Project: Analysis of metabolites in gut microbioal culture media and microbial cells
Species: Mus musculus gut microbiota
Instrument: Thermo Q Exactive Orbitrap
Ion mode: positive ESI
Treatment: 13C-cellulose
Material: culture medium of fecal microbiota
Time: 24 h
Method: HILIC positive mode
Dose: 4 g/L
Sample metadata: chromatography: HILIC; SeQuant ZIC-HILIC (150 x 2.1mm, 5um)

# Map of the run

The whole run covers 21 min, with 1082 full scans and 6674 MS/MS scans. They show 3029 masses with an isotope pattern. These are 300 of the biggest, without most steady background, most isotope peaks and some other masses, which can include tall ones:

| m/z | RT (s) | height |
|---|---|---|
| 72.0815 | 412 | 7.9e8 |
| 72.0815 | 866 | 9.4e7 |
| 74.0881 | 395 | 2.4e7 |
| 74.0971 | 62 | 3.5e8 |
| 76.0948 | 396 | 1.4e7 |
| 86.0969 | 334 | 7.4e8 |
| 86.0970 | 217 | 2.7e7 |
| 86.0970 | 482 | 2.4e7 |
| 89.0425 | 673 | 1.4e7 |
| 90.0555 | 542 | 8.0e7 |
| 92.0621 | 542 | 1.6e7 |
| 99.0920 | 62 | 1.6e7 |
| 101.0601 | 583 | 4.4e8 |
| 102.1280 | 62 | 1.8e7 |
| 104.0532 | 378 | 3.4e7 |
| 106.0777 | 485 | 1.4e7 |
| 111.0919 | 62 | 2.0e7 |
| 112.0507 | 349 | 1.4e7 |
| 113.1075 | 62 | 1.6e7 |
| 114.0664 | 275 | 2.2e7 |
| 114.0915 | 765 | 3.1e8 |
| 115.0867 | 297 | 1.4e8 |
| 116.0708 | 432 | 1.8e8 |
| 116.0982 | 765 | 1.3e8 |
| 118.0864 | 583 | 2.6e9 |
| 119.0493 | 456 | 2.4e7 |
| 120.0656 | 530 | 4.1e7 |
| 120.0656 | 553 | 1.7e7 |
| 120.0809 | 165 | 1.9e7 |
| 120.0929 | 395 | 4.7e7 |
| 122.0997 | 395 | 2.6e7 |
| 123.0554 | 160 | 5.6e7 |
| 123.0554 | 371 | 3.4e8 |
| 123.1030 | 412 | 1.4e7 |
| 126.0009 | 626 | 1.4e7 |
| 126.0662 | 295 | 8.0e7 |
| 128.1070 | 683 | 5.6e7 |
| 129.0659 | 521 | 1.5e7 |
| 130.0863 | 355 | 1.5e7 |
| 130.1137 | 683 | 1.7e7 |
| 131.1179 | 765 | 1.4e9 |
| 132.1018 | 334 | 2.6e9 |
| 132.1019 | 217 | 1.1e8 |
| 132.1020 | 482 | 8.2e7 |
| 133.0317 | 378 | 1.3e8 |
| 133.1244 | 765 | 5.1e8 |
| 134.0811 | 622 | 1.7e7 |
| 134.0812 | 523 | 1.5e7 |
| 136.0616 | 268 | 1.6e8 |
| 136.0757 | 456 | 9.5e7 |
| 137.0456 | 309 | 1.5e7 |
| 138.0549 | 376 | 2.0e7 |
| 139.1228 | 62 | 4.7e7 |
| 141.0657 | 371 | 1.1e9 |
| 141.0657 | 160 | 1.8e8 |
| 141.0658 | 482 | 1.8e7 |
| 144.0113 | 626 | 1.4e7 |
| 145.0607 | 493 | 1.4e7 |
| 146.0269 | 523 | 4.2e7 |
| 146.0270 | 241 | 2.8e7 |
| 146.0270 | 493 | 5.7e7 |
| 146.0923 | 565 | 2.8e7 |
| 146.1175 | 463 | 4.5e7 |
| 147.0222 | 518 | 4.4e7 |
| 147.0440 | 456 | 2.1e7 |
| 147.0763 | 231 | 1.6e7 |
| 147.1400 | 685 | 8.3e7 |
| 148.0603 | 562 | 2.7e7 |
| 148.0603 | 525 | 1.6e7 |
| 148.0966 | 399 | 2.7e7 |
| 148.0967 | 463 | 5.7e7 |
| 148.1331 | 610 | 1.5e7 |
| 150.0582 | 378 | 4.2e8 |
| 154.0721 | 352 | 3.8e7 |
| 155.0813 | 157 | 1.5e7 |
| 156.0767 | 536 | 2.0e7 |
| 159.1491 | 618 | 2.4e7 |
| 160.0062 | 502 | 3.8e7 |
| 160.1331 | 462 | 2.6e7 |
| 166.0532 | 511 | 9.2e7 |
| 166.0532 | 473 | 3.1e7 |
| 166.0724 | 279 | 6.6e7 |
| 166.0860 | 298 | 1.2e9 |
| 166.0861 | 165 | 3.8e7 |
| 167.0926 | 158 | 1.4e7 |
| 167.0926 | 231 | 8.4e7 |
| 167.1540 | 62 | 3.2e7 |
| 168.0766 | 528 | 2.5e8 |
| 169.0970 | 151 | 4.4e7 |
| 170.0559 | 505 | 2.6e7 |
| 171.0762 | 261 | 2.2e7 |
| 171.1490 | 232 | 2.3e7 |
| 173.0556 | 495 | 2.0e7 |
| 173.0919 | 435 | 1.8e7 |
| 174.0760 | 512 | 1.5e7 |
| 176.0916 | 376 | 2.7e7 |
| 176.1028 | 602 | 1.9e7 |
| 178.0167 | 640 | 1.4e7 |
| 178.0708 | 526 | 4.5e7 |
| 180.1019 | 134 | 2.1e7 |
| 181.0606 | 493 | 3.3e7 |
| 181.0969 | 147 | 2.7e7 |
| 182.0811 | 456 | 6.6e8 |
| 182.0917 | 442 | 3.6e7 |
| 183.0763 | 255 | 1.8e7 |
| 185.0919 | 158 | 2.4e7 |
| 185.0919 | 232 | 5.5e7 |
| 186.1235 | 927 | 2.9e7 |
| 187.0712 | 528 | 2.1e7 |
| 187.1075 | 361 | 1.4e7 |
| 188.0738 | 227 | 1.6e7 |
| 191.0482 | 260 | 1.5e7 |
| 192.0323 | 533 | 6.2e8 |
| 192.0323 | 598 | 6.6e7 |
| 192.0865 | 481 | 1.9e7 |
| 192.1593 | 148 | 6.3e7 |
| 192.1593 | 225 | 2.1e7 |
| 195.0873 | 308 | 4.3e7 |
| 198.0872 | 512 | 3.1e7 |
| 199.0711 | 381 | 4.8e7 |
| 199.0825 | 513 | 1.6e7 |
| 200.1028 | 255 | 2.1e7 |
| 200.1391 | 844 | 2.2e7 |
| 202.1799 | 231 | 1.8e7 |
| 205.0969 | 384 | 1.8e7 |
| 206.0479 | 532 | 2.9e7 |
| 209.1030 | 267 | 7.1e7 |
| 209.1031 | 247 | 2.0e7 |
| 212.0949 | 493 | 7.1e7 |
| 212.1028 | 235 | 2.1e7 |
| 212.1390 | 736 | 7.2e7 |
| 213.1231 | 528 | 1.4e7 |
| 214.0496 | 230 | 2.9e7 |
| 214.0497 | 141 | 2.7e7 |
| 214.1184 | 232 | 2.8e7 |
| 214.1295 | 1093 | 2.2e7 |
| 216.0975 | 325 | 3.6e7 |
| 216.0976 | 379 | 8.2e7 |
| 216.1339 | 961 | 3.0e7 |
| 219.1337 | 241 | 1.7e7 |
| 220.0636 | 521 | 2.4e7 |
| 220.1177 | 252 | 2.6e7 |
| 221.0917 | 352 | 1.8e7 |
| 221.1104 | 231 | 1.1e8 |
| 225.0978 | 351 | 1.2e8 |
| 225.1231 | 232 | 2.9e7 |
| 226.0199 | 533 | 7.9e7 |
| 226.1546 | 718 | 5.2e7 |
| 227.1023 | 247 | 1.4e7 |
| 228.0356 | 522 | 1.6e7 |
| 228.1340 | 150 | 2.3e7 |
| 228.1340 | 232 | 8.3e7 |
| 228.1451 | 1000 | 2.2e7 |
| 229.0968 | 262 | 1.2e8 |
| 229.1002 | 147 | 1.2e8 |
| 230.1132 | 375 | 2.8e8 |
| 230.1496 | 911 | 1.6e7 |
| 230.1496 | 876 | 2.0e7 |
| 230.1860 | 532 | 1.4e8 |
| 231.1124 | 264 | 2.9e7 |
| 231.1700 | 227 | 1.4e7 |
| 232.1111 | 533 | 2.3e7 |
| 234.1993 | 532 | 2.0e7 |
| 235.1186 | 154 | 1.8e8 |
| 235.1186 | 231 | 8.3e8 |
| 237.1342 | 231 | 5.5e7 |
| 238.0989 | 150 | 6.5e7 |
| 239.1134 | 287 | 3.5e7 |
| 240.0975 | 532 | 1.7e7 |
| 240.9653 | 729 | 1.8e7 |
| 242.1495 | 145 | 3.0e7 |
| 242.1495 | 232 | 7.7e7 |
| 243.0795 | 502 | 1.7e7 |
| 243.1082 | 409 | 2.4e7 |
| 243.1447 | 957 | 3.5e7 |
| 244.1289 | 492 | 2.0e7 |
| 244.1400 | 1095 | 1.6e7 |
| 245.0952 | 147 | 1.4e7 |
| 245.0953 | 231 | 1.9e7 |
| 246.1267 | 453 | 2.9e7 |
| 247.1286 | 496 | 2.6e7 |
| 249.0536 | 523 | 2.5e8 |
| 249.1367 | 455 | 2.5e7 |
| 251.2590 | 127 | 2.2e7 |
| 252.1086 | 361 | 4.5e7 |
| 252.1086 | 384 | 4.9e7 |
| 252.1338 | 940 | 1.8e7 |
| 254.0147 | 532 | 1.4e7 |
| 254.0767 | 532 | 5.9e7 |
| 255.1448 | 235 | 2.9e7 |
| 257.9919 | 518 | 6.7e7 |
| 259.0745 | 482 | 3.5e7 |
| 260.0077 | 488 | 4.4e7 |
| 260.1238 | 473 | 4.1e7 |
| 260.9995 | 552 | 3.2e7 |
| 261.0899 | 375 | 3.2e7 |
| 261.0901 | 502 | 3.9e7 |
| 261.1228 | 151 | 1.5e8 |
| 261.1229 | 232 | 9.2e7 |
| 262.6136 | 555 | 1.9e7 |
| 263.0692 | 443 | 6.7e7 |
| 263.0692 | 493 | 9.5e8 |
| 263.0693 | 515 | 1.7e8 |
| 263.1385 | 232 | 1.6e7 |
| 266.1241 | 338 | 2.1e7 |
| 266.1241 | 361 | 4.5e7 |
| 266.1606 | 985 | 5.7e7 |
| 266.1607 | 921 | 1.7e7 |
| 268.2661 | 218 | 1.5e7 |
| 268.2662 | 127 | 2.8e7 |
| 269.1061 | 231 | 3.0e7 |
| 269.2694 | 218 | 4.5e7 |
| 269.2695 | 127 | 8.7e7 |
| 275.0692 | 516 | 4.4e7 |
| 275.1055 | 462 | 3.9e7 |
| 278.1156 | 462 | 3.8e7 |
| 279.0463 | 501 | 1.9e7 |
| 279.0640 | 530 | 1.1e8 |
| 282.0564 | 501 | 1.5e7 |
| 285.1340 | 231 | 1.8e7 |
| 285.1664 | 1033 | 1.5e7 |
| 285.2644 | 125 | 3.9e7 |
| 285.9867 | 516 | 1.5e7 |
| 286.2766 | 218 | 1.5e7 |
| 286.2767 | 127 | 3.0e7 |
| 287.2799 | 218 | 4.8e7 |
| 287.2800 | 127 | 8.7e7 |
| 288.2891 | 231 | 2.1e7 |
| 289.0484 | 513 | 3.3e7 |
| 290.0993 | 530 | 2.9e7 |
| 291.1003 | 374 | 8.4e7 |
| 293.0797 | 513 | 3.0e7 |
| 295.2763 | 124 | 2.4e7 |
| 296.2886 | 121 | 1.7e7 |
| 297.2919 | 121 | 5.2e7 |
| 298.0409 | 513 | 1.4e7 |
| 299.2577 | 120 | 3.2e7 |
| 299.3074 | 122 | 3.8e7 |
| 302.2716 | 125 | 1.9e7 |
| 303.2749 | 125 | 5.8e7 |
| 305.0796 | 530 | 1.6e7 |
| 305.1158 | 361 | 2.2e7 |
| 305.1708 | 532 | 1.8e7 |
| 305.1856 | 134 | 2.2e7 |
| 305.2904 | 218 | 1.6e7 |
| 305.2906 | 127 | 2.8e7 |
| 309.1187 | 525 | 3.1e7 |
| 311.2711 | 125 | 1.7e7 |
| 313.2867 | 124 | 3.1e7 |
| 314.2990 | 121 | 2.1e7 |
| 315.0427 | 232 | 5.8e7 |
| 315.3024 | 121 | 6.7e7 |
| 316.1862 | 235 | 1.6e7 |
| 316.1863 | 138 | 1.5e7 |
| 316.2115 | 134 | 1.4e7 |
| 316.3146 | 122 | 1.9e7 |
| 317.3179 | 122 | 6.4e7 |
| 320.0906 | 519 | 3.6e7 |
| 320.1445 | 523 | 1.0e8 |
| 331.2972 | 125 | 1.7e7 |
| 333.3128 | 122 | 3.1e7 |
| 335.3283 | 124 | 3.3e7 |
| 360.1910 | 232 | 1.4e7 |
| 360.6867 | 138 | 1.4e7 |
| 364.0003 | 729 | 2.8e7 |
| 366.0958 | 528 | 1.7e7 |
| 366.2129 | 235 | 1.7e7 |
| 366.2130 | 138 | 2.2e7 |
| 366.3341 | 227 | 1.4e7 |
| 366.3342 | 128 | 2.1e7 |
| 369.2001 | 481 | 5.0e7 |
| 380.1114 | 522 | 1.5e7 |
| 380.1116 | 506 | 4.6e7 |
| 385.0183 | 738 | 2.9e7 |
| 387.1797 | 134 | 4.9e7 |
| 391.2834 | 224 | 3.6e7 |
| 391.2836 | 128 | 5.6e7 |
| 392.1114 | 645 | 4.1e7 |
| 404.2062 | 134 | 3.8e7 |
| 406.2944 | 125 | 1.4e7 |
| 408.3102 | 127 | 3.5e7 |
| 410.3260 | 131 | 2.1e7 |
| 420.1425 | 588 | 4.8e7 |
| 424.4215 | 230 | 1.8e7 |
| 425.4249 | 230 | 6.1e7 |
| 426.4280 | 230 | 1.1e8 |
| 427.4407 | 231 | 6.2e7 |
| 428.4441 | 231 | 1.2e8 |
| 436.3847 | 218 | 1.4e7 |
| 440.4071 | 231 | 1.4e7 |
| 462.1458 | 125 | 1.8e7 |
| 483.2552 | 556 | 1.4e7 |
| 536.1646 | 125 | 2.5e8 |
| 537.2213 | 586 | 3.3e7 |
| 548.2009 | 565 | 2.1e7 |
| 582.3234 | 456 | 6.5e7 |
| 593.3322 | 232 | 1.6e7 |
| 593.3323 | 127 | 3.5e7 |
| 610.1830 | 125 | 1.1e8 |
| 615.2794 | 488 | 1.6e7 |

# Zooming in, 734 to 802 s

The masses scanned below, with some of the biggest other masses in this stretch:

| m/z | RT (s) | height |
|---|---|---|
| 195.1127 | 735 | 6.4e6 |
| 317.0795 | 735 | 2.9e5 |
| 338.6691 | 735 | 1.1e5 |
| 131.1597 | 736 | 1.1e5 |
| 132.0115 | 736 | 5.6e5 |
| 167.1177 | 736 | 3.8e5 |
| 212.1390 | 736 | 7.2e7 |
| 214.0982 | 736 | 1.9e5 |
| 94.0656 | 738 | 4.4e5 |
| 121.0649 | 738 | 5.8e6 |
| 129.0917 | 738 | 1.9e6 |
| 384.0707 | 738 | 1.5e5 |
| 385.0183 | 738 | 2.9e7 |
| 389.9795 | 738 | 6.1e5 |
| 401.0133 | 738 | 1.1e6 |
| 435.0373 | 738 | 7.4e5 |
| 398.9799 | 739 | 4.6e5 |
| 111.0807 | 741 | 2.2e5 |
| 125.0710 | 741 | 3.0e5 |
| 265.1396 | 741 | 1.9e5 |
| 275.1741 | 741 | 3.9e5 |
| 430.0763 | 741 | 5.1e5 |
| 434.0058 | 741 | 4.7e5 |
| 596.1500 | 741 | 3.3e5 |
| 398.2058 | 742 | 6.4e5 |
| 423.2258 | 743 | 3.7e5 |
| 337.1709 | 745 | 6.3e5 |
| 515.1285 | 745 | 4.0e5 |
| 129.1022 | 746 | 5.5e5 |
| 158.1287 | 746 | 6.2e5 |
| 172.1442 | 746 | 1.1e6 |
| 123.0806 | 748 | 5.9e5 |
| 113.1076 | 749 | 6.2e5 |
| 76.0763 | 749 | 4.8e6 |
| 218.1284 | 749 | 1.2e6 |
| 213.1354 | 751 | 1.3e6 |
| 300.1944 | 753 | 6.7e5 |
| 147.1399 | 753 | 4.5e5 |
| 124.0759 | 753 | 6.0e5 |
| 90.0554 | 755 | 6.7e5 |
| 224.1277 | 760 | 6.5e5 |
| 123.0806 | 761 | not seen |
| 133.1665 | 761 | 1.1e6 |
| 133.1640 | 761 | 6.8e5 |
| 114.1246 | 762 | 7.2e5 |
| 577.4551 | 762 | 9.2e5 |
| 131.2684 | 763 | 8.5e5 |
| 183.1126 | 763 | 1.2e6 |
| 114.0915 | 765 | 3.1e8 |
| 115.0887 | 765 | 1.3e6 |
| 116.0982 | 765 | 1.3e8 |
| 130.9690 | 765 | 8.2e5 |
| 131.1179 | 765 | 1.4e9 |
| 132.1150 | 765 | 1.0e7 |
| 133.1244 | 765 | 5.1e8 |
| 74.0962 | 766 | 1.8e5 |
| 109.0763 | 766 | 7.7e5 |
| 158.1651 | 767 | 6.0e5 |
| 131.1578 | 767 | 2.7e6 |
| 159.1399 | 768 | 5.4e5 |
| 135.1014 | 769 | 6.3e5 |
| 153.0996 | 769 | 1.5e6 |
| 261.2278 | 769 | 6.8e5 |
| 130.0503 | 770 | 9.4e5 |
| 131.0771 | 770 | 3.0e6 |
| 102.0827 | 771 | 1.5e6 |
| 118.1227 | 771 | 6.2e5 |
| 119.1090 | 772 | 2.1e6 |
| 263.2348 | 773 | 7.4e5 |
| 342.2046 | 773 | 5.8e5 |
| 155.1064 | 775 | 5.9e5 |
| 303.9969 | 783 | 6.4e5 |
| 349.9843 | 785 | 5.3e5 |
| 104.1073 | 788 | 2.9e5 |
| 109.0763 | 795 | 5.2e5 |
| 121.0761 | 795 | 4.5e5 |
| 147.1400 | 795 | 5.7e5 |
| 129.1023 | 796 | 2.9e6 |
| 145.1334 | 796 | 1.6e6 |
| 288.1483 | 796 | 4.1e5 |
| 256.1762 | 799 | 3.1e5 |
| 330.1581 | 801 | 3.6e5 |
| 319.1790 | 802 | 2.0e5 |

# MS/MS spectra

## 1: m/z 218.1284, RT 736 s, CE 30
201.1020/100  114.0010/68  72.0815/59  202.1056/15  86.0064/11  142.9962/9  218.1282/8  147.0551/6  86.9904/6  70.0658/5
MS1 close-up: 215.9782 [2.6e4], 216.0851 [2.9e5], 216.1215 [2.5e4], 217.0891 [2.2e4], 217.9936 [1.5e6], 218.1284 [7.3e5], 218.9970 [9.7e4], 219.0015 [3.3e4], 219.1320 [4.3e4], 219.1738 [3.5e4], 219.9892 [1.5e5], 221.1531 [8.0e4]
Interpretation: Best ion formula, uncertain: C12H16N3O+. This spectrum alone may not be enough to confirm it. Confidence 0.80. The spectrum may be mixed.
Possible structures for C12H15N3O [M+H]+ (probability): 3-(4-aminobutyl)quinazolin-4-one, NCCCCn1cnc2ccccc2c1=O, p=8%; N-(4-aminobutyl)-4-cyanobenzamide, N#Cc1ccc(C(=O)NCCCCN)cc1 (in silico), p=3%; something else, p=89%

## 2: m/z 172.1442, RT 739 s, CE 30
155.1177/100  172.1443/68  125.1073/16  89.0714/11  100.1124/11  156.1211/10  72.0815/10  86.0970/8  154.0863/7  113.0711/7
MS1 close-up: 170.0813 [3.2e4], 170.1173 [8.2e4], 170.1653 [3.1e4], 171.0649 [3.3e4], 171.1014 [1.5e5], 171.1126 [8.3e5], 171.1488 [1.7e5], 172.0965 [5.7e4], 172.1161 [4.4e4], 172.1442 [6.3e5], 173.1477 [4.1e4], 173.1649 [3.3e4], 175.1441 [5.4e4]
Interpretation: Assigned ions: 155.1177 C8H15N2O+, 125.1073 C7H13N2+, 89.0714 C3H9N2O+. Ion formula C8H18N3O+; adduct and structure open. Confidence 0.97.

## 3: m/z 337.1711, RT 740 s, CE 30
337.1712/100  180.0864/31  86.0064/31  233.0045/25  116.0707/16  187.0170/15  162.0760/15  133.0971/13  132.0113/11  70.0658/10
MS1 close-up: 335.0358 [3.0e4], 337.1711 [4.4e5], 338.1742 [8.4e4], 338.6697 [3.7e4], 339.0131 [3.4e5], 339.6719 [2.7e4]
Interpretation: Small ions: 133.0971 C5H13N2O2+, 116.0707 C5H10NO2+, 70.0658 C4H8N+.

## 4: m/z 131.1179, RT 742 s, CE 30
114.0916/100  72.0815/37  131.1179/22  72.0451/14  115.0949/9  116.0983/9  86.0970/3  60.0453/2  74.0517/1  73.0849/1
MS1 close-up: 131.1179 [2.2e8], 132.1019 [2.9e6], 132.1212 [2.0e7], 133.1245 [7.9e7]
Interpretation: Putatively N-acetylputrescine (C6H14N2O, [M+H]+): CC(=O)NCCCCN

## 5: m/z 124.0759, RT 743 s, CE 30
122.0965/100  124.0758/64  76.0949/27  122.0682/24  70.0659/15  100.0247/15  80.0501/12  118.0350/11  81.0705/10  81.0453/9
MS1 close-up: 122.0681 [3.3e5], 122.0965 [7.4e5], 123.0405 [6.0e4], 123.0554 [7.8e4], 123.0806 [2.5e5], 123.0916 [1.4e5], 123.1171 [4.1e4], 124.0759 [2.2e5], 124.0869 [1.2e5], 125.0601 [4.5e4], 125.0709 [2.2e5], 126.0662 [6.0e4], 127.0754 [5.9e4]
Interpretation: Best ion formula, uncertain: C7H10NO+. This spectrum alone may not be enough to confirm it.

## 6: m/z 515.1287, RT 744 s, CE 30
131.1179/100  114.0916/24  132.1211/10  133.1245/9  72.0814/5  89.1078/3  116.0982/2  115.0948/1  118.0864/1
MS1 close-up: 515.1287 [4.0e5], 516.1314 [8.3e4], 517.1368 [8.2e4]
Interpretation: Candidate ion formulas, none certain: C24H23N2O11+, score 0.19. Small ions: 72.0814 C4H10N+.

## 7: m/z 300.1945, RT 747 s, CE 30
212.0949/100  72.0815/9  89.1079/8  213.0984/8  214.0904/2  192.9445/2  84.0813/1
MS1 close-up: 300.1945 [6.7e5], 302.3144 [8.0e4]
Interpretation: Small ions: 89.1079 C4H13N2+, 72.0815 C4H10N+.

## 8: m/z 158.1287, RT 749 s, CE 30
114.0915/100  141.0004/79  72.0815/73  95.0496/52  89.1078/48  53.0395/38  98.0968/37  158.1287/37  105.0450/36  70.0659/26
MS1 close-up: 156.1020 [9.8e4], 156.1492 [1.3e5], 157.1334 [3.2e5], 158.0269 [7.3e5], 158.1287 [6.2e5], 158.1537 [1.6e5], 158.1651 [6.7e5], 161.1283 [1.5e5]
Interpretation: Fragments: 114.0915 C6H12NO+, 89.1078 C4H13N2+, 72.0815 C4H10N+, 53.0395 C4H5+. Best ion formula, uncertain: C7H16N3O+. Confidence 0.65. The spectrum may be mixed.

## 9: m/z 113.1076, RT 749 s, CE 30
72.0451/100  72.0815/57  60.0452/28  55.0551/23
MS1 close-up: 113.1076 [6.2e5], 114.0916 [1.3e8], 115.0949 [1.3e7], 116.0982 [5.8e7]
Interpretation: Fragment formulas: 72.0815 C4H10N+, 55.0551 C4H7+. Ion formula C6H13N2+; adduct and structure open. Much of the strong signal is not assigned to this ion.

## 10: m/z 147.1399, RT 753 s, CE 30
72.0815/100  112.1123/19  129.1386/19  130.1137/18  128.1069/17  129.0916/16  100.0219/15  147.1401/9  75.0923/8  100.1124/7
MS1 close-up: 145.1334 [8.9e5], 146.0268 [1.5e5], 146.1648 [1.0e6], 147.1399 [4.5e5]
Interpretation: Best ion formula, uncertain: C7H17N2O+. What was isolated is the M+2 isotope of that ion. Confidence 0.59.

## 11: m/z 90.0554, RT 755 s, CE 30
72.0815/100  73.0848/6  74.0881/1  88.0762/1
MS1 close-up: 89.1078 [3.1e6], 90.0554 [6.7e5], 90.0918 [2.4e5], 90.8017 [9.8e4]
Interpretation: Best ion formula, uncertain: C3H8NO2+. A better scan would help confirm this. Much of the strong signal is not assigned to this ion.

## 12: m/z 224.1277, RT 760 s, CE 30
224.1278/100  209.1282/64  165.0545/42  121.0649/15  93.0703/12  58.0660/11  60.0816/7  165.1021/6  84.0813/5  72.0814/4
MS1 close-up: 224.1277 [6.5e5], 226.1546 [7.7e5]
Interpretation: Fragments: 165.0545 C9H9O3+, 121.0649 C8H9O+, 93.0703 C7H9+. Ion formula C12H18NO3+; adduct and structure open. Confidence 0.99.

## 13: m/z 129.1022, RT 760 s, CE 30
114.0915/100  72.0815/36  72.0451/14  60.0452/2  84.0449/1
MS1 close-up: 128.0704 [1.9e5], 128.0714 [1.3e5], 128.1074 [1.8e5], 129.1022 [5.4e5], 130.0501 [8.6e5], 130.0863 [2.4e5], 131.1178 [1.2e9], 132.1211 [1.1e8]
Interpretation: Assigned ions: 72.0815 C4H10N+, 72.0451 C3H6NO+. C6H13N2O+; most likely C6H12N2O as [M+H]+. No structure assigned.

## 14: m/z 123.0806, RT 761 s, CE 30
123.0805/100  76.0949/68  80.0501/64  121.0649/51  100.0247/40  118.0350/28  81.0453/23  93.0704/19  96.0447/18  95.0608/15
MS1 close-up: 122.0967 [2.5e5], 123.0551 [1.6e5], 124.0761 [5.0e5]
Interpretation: C8H11O+; most likely C8H10O as [M+H]+. No structure assigned.

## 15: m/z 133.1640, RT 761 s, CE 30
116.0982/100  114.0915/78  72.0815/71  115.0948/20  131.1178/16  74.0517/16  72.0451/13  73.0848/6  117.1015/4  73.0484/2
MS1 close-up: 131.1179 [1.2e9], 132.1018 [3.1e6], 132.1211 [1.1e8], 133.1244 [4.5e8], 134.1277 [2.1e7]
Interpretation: Not annotated. The spectrum may be mixed.

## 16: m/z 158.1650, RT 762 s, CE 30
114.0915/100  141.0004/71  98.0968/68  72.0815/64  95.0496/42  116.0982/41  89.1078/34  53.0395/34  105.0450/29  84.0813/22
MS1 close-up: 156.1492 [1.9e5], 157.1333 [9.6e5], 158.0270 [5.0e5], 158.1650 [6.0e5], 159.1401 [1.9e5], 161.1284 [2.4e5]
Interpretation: Fragments: 98.0968 C6H12N+, 89.1078 C4H13N2+, 84.0813 C5H10N+, 72.0815 C4H10N+, 53.0395 C4H5+. C8H20N3+; most likely C8H19N3 as [M+H]+. No structure assigned.

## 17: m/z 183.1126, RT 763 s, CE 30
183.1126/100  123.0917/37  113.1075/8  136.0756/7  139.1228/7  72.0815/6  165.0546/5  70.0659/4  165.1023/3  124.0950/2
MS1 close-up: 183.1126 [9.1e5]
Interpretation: Peaks explained: 139.1228 C8H15N2+, 136.0756 C8H10NO+, 123.0917 C7H11N2+, 113.1075 C6H13N2+, 72.0815 C4H10N+, 70.0659 C4H8N+. Ion formula C9H15N2O2+; adduct and structure open. Confidence 0.99.

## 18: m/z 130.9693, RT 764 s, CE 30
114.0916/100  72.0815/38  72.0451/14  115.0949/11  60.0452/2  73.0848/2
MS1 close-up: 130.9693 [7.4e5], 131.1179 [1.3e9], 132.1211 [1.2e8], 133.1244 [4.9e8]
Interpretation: Not annotated. The spectrum may be mixed.

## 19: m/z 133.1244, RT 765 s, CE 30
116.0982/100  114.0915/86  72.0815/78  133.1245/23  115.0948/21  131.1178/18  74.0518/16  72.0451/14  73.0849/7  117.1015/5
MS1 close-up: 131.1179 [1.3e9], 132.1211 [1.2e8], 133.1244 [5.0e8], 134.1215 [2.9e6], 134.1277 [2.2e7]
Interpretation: Ion formula C6H15N2O+; adduct and structure open. Confidence 0.98. Likely class: Carboximidic acids and derivatives. What was isolated is the M+2 isotope of that ion.

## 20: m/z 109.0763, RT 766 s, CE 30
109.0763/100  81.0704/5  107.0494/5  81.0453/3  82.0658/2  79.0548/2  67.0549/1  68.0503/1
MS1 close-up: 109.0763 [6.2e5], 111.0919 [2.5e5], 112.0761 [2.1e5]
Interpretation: Fragments: 82.0658 C5H8N+, 81.0453 C4H5N2+, 68.0503 C4H6N+, 67.0549 C5H7+. C6H9N2+; most likely C6H8N2 as [M+H]+. No structure assigned.

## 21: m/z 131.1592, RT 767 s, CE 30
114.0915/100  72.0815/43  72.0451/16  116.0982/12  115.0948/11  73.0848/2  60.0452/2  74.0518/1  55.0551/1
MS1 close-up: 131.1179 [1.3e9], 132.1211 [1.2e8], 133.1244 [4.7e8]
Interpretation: Unknown. The spectrum may be mixed.

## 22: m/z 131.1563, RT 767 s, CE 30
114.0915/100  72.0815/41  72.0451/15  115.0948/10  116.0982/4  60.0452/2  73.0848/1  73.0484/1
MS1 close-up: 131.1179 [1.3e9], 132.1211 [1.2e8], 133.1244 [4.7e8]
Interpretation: Small ions: 72.0815 C4H10N+. The spectrum may be mixed.

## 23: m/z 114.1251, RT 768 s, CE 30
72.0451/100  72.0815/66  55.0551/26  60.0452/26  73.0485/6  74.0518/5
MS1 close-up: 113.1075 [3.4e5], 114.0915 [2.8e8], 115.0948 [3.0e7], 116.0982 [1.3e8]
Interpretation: Unknown. The spectrum may be mixed.

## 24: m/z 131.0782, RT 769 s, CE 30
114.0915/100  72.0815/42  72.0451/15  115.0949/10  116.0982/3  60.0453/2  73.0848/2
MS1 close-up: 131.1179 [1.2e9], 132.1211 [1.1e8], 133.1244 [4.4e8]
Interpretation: Small ions: 72.0815 C4H10N+. The spectrum may be mixed.

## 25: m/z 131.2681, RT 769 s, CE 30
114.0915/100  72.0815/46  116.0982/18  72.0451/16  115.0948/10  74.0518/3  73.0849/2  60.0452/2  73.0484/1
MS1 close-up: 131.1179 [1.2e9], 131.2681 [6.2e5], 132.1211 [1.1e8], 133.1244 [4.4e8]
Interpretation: Not annotated. The spectrum may be mixed.

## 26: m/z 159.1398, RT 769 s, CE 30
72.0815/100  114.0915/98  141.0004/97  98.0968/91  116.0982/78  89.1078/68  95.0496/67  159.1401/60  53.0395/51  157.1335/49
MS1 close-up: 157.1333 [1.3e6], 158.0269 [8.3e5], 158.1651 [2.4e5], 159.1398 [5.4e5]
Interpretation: Not annotated.

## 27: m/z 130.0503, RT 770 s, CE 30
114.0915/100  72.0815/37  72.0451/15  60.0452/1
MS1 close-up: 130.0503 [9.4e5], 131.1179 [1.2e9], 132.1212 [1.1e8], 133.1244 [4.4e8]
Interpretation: Best ion formula, uncertain: C5H8NO3+. May be an in-source fragment. Much of the strong signal is not assigned to this ion.

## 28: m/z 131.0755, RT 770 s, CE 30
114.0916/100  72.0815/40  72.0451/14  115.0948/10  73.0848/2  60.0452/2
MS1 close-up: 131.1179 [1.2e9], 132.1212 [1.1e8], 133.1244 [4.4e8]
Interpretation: Small ions: 72.0815 C4H10N+. The spectrum may be mixed.

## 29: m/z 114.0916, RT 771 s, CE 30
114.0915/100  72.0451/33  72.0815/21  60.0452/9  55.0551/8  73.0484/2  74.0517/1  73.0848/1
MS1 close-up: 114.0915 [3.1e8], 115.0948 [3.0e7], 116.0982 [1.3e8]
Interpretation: This mass peaks at the same time as that of scan 4, and the two masses fit one molecule, C6H14N2O, as [M+H]+ there and [M+H-NH3]+ here. So this ion is probably C6H12NO+.
Possible structures (probability): N-acetylpyrrolidine, CC(=O)N1CCCC1 as [M+H]+, p=6%; N-(4-hydroxybutyl)acetamide, CC(=O)NCCCCO as [M+H-H2O]+, p=4%; something else, p=90%

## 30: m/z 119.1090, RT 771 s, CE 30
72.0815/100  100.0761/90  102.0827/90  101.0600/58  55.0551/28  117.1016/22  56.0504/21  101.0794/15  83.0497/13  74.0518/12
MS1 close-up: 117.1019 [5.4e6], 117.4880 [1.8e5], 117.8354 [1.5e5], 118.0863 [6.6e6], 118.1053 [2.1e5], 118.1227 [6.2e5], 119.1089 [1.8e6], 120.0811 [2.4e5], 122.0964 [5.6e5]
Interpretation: Ion formula C5H13N2O+; adduct and structure open. What was isolated is the M+2 isotope of that ion. Confidence 0.97.

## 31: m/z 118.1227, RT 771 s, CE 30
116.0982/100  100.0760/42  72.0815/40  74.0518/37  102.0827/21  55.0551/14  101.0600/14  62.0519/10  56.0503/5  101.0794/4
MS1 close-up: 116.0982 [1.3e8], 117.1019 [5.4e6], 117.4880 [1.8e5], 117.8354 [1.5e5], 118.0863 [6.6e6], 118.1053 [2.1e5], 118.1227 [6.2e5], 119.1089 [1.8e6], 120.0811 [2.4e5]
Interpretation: Assigned product ions: 72.0815 C4H10N+, 56.0503 C3H6N+, 55.0551 C4H7+. C6H16NO+; most likely C6H15NO as [M+H]+. No structure assigned. Much of the strong signal is not assigned to this ion. The spectrum may be mixed.

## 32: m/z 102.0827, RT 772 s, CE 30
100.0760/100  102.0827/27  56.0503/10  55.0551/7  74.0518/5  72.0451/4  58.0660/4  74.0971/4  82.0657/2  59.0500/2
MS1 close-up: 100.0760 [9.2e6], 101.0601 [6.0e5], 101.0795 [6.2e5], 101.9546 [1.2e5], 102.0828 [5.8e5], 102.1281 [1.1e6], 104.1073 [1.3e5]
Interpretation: Unassigned. The spectrum may be mixed.

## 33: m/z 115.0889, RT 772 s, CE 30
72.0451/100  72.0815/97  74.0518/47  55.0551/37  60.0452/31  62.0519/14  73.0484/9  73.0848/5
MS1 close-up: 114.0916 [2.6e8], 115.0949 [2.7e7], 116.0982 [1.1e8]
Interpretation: Small ions: 72.0815 C4H10N+, 72.0451 C3H6NO+, 60.0452 C2H6NO+, 55.0551 C4H7+. The spectrum may be mixed.

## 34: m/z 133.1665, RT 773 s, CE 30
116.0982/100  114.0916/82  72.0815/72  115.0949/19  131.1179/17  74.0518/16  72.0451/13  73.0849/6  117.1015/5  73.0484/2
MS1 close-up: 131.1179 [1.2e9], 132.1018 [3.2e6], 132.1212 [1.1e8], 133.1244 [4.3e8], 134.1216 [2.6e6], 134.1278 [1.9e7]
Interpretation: Unassigned. The spectrum may be mixed.

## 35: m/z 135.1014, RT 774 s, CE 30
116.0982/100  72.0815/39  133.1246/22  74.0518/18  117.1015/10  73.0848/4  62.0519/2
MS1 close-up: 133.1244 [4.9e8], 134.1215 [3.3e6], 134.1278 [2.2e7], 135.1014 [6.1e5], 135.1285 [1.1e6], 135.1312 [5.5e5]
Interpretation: C6H15O3+; most likely C6H14O3 as [M+H]+. No structure assigned. Much of the strong signal is not assigned to this ion. The spectrum may be mixed.

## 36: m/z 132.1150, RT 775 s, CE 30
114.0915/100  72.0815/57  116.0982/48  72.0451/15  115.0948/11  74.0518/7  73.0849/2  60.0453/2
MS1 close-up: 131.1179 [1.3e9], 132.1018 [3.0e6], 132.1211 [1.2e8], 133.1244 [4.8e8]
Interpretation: Small ions: 72.0815 C4H10N+, 72.0451 C3H6NO+. The spectrum may be mixed.

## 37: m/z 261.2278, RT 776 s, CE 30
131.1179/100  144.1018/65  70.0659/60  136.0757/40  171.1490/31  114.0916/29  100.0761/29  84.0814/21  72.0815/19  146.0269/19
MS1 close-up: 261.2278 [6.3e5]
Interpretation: This mass peaks at the same time as that of scan 4, and together they fit one molecule, C6H14N2O, as [M+H]+ there and [2M+H]+ here. So this ion is probably C12H29N4O2+.

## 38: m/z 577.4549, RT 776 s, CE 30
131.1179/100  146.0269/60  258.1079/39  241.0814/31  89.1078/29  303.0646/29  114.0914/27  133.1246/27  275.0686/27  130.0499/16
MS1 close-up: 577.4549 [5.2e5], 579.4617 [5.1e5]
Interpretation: Small ions: 130.0499 C5H8NO3+, 89.1078 C4H13N2+.

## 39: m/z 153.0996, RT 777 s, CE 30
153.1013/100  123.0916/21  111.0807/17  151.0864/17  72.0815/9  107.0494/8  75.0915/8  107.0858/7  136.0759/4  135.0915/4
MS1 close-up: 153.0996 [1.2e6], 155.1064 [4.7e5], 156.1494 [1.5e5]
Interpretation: This mass peaks at the same time as that of scan 4, and together they fit one molecule, C6H14N2O, as [M+H]+ there and [M+Na]+ here. The ion is then C6H14N2NaO+.

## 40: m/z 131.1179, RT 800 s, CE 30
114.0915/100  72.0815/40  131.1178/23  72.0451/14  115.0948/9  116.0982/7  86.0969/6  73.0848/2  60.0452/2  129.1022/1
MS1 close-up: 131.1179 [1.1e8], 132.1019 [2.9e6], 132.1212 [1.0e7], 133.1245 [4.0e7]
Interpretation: The precursor loses H3N (ammonia) to 114.0915. [M+H]+, C6H14N2O, CC(=O)NCCCCN, N-acetylputrescine [level 2]

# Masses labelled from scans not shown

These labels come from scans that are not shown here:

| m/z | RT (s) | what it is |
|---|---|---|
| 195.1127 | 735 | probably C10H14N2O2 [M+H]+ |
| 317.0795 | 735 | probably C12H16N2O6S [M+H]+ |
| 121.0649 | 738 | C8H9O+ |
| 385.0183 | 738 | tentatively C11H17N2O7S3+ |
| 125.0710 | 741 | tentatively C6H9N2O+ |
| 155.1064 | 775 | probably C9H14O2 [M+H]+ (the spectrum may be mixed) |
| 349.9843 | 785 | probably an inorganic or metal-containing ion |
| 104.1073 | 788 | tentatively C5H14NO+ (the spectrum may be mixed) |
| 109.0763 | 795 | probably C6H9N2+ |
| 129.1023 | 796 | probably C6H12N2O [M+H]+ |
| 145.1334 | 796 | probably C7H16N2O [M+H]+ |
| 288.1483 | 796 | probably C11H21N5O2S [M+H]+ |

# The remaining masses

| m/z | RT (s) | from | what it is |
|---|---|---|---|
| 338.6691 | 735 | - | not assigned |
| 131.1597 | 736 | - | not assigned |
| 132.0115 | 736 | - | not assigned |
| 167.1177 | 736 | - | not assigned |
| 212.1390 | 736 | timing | probably [M+NH4]+ of the molecule that gives 195.1127 (C10H14N2O2) |
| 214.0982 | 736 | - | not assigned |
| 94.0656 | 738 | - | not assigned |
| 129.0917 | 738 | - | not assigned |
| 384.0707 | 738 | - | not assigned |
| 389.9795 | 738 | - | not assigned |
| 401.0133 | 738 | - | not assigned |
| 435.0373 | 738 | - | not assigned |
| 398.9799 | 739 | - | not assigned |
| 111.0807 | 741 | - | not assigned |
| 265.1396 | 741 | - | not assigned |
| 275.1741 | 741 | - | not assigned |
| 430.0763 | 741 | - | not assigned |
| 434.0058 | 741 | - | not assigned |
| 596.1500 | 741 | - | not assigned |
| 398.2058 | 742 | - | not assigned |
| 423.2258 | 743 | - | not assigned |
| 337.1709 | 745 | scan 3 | not assigned |
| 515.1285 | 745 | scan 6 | not assigned |
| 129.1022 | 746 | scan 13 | probably C6H12N2O [M+H]+ |
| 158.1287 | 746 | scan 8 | tentatively C7H16N3O+ (the spectrum may be mixed) |
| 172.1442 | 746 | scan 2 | C8H18N3O+ |
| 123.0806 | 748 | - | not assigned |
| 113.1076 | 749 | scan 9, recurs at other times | probably C6H13N2+ (the spectrum may be mixed) (perhaps background, or a peak's tail) |
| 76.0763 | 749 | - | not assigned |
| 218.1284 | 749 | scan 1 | tentatively C12H16N3O+ (the spectrum may be mixed) |
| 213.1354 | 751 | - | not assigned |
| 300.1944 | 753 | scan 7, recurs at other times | not assigned (perhaps background, or a peak's tail) |
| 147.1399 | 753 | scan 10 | perhaps an isotope peak of C7H17N2O+ |
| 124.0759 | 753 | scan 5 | tentatively C7H10NO+ |
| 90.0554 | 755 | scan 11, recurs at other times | tentatively C3H8NO2+ (the spectrum may be mixed) (perhaps background, or a peak's tail) |
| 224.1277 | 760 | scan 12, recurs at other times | C12H18NO3+ (perhaps background, or a peak's tail) |
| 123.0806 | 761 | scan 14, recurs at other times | probably C8H10O [M+H]+ (not in the survey scan, so doubtful) (perhaps background, or a peak's tail) |
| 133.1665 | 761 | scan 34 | not assigned |
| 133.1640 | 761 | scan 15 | not assigned |
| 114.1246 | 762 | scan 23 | not assigned |
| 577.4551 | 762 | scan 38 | not assigned |
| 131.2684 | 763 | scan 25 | not assigned |
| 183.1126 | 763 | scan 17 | C9H15N2O2+ |
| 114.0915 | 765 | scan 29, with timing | probably [M+H-NH3]+ of the molecule that gives 131.1179 (putatively N-acetylputrescine) |
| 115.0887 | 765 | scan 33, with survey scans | probably an isotope peak of 114.0915 |
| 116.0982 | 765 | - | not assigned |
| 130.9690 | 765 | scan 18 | not assigned |
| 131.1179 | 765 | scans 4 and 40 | putatively N-acetylputrescine, C6H14N2O [M+H]+ |
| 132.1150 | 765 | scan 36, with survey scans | probably an isotope peak of 131.1179 |
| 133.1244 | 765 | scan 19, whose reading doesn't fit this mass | not assigned |
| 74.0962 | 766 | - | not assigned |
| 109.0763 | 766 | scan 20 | probably C6H8N2 [M+H]+ |
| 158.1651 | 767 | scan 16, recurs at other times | probably C8H19N3 [M+H]+ (perhaps background, or a peak's tail) |
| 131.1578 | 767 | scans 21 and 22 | not assigned |
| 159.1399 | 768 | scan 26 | not assigned |
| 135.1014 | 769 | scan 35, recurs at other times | probably C6H14O3 [M+H]+ (the spectrum may be mixed) (perhaps background, or a peak's tail) |
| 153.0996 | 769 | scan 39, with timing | probably [M+Na]+ of the molecule that gives 131.1179 (putatively N-acetylputrescine) |
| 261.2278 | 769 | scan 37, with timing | probably [2M+H]+ of the molecule that gives 131.1179 (putatively N-acetylputrescine) |
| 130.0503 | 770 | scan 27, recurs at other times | tentatively C5H8NO3+ (the spectrum may be mixed) (perhaps background, or a peak's tail) |
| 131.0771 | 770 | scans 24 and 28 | not assigned |
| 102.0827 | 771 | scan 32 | not assigned |
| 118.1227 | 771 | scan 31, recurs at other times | probably C6H15NO [M+H]+ (the spectrum may be mixed) (perhaps background, or a peak's tail) |
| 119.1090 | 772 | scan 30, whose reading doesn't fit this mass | not assigned |
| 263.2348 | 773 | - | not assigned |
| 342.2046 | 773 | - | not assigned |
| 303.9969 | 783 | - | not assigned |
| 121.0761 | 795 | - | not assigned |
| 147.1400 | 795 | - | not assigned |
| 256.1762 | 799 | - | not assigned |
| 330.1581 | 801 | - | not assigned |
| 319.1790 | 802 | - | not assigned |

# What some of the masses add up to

- At 735 s, 2 masses probably come from one molecule, C10H14N2O2: 195.1127 [M+H]+ and 212.1390 [M+NH4]+.
- At 765 s, 4 masses probably come from one molecule, putatively N-acetylputrescine (C6H14N2O): 131.1179 [M+H]+, 153.0996 [M+Na]+, 261.2278 [2M+H]+ and 114.0915 [M+H-NH3]+.